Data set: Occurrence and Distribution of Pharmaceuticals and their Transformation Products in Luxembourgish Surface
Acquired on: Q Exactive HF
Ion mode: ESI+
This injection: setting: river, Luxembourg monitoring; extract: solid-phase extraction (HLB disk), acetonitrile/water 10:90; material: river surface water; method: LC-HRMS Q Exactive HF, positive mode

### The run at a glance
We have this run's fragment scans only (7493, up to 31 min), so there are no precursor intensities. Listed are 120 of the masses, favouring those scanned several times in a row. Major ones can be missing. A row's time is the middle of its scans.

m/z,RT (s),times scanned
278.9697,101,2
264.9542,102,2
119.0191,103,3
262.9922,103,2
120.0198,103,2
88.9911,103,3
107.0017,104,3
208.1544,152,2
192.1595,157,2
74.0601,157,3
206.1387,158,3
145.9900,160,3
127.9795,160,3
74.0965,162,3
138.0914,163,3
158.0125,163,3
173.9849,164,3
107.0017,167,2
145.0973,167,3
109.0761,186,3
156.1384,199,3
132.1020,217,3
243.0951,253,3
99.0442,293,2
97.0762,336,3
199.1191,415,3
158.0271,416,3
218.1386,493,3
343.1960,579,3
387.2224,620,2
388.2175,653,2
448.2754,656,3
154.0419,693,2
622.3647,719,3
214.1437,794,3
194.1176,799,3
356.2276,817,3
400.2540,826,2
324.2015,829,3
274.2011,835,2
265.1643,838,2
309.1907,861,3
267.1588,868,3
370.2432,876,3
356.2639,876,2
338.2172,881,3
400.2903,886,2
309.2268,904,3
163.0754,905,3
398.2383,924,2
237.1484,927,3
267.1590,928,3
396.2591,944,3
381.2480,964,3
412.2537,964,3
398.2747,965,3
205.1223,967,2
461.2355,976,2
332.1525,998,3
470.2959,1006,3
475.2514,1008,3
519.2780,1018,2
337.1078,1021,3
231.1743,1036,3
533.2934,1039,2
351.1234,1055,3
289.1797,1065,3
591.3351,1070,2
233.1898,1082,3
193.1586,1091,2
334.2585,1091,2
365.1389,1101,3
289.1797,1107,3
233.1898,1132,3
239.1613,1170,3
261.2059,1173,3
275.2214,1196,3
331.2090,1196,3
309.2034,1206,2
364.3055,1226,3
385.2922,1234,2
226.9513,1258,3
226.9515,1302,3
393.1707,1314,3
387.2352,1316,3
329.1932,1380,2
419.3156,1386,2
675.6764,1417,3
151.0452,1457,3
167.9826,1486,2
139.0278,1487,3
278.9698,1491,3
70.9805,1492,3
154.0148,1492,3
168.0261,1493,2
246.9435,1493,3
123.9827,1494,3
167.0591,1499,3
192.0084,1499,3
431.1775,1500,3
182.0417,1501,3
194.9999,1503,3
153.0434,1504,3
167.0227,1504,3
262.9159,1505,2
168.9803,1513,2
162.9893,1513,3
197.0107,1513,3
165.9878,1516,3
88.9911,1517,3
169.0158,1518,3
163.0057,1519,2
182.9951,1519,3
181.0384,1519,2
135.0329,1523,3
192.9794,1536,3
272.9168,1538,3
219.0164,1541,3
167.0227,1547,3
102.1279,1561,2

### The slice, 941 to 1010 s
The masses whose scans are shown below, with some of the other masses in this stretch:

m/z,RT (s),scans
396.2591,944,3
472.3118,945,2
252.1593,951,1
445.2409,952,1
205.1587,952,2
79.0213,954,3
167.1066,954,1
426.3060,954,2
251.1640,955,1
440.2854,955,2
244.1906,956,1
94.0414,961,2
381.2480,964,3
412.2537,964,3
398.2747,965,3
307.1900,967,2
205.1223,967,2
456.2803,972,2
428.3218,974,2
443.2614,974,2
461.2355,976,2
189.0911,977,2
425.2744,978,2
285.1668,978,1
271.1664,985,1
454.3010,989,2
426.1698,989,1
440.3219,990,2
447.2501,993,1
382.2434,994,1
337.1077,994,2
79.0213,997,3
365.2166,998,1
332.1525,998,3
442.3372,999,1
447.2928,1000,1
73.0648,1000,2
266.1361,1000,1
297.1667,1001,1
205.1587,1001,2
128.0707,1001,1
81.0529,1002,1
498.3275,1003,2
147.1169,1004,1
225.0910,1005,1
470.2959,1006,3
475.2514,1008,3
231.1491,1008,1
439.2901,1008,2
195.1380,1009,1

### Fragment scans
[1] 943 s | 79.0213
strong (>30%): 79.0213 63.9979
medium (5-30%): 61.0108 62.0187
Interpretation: [M+H]+ of C2H6OS: Dimethyl sulfoxide, C[S+](C)[O-]. Estimated probability 0.90.
Assigned peaks:
- 61.0108: C2H5S+
- 79.0213: C2H7OS+ (precursor)
Possible structures for C2H6OS [M+H]+ (probability):
- Dimethyl sulfoxide, C[S+](C)[O-] 90%
- none of these 10%

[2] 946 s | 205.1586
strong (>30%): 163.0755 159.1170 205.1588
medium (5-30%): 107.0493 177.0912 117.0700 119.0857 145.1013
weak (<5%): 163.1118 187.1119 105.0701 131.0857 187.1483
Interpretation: Composition C14H21O+; not identified further.

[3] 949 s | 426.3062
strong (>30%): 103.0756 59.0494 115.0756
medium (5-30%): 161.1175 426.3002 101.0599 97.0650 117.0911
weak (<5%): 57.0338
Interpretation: Ion C20H44NO8+, likely [M+NH4]+ of C20H40O8; structure open. Estimated probability 0.82.
Assigned peaks:
- 57.0338: C3H5O+
- 59.0494: C3H7O+
- 97.0650: C6H9O+
- 101.0599: C5H9O2+
- 103.0756: C5H11O2+
- 115.0756: C6H11O2+
- 117.0911: C6H13O2+
- 161.1175: C8H17O3+

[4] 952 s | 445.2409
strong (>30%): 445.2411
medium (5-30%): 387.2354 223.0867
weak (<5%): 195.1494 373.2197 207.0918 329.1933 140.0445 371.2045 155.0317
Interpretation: Ion formula probably C20H38NaO9+. Another ion of the same compound would help confirm this.

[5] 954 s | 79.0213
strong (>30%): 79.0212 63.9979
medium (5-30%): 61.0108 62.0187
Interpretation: [M+H]+ of C2H6OS: Dimethyl sulfoxide, C[S+](C)[O-]. Estimated probability 0.90.
Assigned peaks:
- 61.0108: C2H5S+
- 79.0212: C2H7OS+ (precursor)
Possible structures for C2H6OS [M+H]+ (probability):
- Dimethyl sulfoxide, C[S+](C)[O-] 90%
- none of these 10%

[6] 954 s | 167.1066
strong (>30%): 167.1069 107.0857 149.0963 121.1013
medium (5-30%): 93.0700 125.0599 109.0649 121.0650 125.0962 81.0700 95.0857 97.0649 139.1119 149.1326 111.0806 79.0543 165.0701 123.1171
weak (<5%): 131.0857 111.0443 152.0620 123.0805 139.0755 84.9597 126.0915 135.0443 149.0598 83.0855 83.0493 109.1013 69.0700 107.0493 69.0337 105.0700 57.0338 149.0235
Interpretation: Ion C10H15O2+, likely [M+H]+ of C10H14O2; structure open. Estimated probability 0.79.
Assigned peaks:
- 57.0338: C3H5O+
- 69.0337: C4H5O+
- 69.0700: C5H9+
- 79.0543: C6H7+
- 81.0700: C6H9+
- 83.0493: C5H7O+
- 83.0855: C6H11+
- 93.0700: C7H9+
- 95.0857: C7H11+
- 97.0649: C6H9O+
- 105.0700: C8H9+
- 107.0493: C7H7O+
- 107.0857: C8H11+
- 109.0649: C7H9O+
- 109.1013: C8H13+
- 111.0443: C6H7O2+
- 111.0806: C7H11O+
- 121.0650: C8H9O+
- 121.1013: C9H13+
- 123.0805: C8H11O+
- 123.1171: C9H15+
- 125.0599: C7H9O2+
- 125.0962: C8H13O+
- 131.0857: C10H11+
- 139.0755: C8H11O2+
- 139.1119: C9H15O+
- 149.0963: C10H13O+
- 167.1069: C10H15O2+ (precursor)

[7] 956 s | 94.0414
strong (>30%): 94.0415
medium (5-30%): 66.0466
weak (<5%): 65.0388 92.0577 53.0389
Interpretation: Precursor loses CO to 66.0466. Small ions: 65.0388 C5H5+, 53.0389 C4H5+. No confident formula. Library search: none.

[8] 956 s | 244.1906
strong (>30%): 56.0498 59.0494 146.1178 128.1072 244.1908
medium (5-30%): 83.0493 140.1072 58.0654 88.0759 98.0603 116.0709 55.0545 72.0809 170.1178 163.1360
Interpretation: Tentatively CC(C)(O)CON1C(C)(C)CC(=O)CC1(C)C (C13H25NO3, [M+H]+). Estimated probability 0.62.
Assigned peaks:
- 55.0545: C4H7+
- 56.0498: C3H6N+
- 58.0654: C3H8N+
- 59.0494: C3H7O+
- 72.0809: C4H10N+
- 83.0493: C5H7O+
- 88.0759: C4H10NO+
- 98.0603: C5H8NO+
- 116.0709: C5H10NO2+
- 128.1072: C7H14NO+
- 140.1072: C8H14NO+
- 146.1178: C7H16NO2+
- 170.1178: C9H16NO2+
- 244.1908: C13H26NO3+ (precursor)
Possible structures for C13H25NO3 [M+H]+ (probability):
- CC(C)(O)CON1C(C)(C)CC(=O)CC1(C)C 62%
- CC(C)(O)CON1CCC(=O)C(C)(C)C1(C)C 7%
- none of these 31%

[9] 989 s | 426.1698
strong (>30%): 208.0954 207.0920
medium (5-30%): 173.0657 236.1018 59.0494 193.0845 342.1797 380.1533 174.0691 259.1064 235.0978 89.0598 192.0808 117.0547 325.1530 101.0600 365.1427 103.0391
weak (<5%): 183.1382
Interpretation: Small ions: 117.0547 C5H9O3+, 103.0391 C4H7O3+, 101.0600 C5H9O2+, 89.0598 C4H9O2+, 59.0494 C3H7O+. Ranked ion formulas (unconfirmed): C19H28N3O6S+, score 0.26. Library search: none.

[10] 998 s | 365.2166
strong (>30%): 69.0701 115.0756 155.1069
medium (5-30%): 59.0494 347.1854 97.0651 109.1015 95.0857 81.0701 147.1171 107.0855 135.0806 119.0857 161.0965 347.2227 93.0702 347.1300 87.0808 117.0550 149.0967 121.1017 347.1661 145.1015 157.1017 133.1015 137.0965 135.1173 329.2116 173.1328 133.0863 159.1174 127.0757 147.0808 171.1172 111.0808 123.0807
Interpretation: Ion formula probably C17H33O8+. Another ion of the same compound would help confirm this. Estimated probability 0.68.
Assigned peaks:
- 59.0494: C3H7O+
- 69.0701: C5H9+
- 81.0701: C6H9+
- 87.0808: C5H11O+
- 93.0702: C7H9+
- 95.0857: C7H11+
- 97.0651: C6H9O+
- 107.0855: C8H11+
- 109.1015: C8H13+
- 111.0808: C7H11O+
- 115.0756: C6H11O2+
- 117.0550: C5H9O3+
- 119.0857: C9H11+
- 121.1017: C9H13+
- 123.0807: C8H11O+
- 127.0757: C7H11O2+
- 133.0863: C6H13O3+
- 133.1015: C10H13+
- 135.0806: C9H11O+
- 135.1173: C10H15+
- 137.0965: C9H13O+
- 145.1015: C11H13+
- 147.0808: C10H11O+
- 147.1171: C11H15+
- 149.0967: C10H13O+
- 155.1069: C9H15O2+
- 157.1017: C12H13+
- 159.1174: C12H15+
- 161.0965: C11H13O+
- 171.1172: C13H15+
- 173.1328: C13H17+

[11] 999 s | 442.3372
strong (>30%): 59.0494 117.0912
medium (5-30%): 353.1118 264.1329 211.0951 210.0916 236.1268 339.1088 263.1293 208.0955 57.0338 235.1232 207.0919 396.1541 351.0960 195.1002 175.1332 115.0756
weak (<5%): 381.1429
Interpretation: [M+NH4]+ of C21H44O8, probably PPG (7), CC(O)COC(C)COC(C)COC(C)COC(C)COC(C)COC(C)CO. Estimated probability 0.83. Class: Organooxygen compounds.
Assigned peaks:
- 57.0338: C3H5O+
- 59.0494: C3H7O+
- 115.0756: C6H11O2+
- 117.0912: C6H13O2+
- 175.1332: C9H19O3+
Possible structures for C21H44O8 [M+NH4]+ (probability):
- PPG (7), CC(O)COC(C)COC(C)COC(C)COC(C)COC(C)COC(C)CO 83%
- none of these 17%

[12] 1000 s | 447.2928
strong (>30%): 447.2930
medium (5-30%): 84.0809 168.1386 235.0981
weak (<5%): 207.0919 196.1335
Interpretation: Elutes with scan 11, and the two masses fit one molecule, C21H44O8, as [M+NH4]+ there and [M+Na]+ here. Going by this scan only: Small ions: 168.1386 C10H18NO+, 84.0809 C5H10N+. Often a marker: 84.0809 (lysine or pipecolate immonium); isomers are possible. No confident formula. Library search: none.

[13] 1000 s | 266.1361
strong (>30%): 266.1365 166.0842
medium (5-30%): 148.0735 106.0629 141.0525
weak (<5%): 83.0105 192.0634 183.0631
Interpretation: Tentatively Icaridin acid, CCC(C)OC(=O)N1CCCCC1CC(=O)O or a related isomer (C12H21NO4, [M+Na]+). Estimated probability 0.58.
Assigned peaks:
- 83.0105: C2H4NaO2+
- 106.0629: C5H9NNa+
- 141.0525: C5H10NaO3+
- 148.0735: C7H11NNaO+
- 166.0842: C7H13NNaO2+
- 183.0631: C7H12NaO4+
- 192.0634: C8H11NNaO3+
- 266.1365: C12H21NNaO4+ (precursor)

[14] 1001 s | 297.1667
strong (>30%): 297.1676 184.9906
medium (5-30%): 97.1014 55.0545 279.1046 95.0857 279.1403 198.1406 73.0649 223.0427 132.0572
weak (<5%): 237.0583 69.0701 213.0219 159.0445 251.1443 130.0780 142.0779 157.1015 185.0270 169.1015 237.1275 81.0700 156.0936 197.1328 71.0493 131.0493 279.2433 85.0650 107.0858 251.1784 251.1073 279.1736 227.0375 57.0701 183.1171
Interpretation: Ion formula probably C14H26NaO5+. The call may need more than this one scan.

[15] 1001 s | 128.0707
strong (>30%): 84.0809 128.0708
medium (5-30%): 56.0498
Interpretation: Precursor loses CO2 to 84.0809. Ranked ion formulas (unconfirmed): C6H10NO2+, score 0.88. The first would be C6H9NO2 as [M+H]+. Assuming C6H10NO2+: peaks explained: 84.0809 C5H10N+, 56.0498 C3H6N+. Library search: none.

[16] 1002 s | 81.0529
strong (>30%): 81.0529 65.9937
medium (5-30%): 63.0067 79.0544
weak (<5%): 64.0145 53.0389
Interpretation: Ion formula probably C5H6N+. The selected precursor is its M+1 isotope peak.

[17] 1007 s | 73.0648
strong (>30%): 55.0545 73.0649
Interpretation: Ion C4H9O+, likely [M+H]+ of C4H8O; structure open. Estimated probability 0.95.
Assigned peaks:
- 55.0545: C4H7+
- 73.0649: C4H9O+ (precursor)
Possible structures for C4H8O [M+H]+ (probability):
- Butanone, CCC(C)=O 47%
- 2-methylpropanal, CC(C)C=O 11%
- none of these 42%

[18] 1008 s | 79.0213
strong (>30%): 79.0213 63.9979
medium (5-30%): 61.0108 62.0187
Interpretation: [M+H]+ of C2H6OS: Dimethyl sulfoxide, C[S+](C)[O-]. Estimated probability 0.90.
Assigned peaks:
- 61.0108: C2H5S+
- 79.0213: C2H7OS+ (precursor)
Possible structures for C2H6OS [M+H]+ (probability):
- Dimethyl sulfoxide, C[S+](C)[O-] 90%
- none of these 10%

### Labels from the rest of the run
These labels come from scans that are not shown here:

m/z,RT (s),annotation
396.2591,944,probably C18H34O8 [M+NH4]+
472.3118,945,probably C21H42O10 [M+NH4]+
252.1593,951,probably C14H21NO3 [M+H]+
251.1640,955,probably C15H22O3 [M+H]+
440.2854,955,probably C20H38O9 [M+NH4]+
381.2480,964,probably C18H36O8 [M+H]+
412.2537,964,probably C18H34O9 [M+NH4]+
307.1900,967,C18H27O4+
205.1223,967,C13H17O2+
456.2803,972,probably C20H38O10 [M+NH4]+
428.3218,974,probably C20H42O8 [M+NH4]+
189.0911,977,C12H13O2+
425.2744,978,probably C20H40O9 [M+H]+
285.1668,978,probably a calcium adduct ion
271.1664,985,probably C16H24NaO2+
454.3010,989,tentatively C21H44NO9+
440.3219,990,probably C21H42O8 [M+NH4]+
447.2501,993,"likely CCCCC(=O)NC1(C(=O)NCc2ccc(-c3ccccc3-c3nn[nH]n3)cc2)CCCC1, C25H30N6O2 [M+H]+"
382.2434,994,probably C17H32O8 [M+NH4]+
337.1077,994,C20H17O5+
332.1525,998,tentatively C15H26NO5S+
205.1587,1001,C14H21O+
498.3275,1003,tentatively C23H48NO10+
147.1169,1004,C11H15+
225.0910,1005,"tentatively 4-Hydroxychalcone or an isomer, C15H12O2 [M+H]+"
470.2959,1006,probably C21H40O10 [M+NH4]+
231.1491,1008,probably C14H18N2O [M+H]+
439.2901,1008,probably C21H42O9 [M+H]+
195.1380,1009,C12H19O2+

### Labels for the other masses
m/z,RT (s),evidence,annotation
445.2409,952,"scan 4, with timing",probably [M+Na]+ of the molecule that gives 440.2854 (C20H38O9)
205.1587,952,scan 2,probably C14H21O+
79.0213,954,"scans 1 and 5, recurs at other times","Dimethyl sulfoxide, C2H6OS [M+H]+, usually a lab contaminant (perhaps background, or a peak's tail)"
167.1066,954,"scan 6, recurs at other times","probably C10H14O2 [M+H]+ (perhaps background, or a peak's tail)"
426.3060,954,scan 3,probably C20H40O8 [M+NH4]+
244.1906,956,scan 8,"tentatively CC(C)(O)CON1C(C)(C)CC(=O)CC1(C)C, C13H25NO3 [M+H]+, usually a lab contaminant"
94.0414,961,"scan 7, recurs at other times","unassigned (perhaps background, or a peak's tail)"
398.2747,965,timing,probably [M+NH4]+ of the molecule that gives 381.2480 (C18H36O8)
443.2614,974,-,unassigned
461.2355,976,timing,probably [M+Na]+ of the molecule that gives 456.2803 (C20H38O10)
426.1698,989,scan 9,unassigned
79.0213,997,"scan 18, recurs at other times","Dimethyl sulfoxide, C2H6OS [M+H]+, usually a lab contaminant (perhaps background, or a peak's tail)"
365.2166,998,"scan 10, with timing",probably [M+H]+ of the molecule that gives 382.2434 (C17H32O8)
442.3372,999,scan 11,"likely PPG (7), C21H44O8 [M+NH4]+, usually a lab contaminant"
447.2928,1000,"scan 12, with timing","probably [M+Na]+ of the molecule that gives 442.3372 (likely PPG (7)), usually a lab contaminant"
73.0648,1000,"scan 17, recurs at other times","probably C4H8O [M+H]+ (perhaps background, or a peak's tail)"
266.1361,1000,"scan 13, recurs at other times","tentatively Icaridin acid or an isomer, C12H21NO4 [M+Na]+ (perhaps background, or a peak's tail)"
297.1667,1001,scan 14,tentatively C14H26NaO5+
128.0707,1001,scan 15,unassigned
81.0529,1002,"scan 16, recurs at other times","perhaps an isotope peak of C5H6N+ (perhaps background, or a peak's tail)"
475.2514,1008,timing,probably [M+Na]+ of the molecule that gives 470.2959 (C21H40O10)

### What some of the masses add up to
- At 955 s, 2 masses probably come from one molecule, C20H38O9: 440.2854 [M+NH4]+ and 445.2409 [M+Na]+.
- At 964 s, 2 masses probably come from one molecule, C18H36O8: 381.2480 [M+H]+ and 398.2747 [M+NH4]+.
- At 972 s, 2 masses probably come from one molecule, C20H38O10: 456.2803 [M+NH4]+ and 461.2355 [M+Na]+.
- At 994 s, 2 masses probably come from one molecule, C17H32O8: 382.2434 [M+NH4]+ and 365.2166 [M+H]+.
- At 999 s, 2 masses probably come from one molecule, likely PPG (7) (C21H44O8), usually a lab contaminant: 442.3372 [M+NH4]+ and 447.2928 [M+Na]+.
- At 1006 s, 2 masses probably come from one molecule, C21H40O10: 470.2959 [M+NH4]+ and 475.2514 [M+Na]+.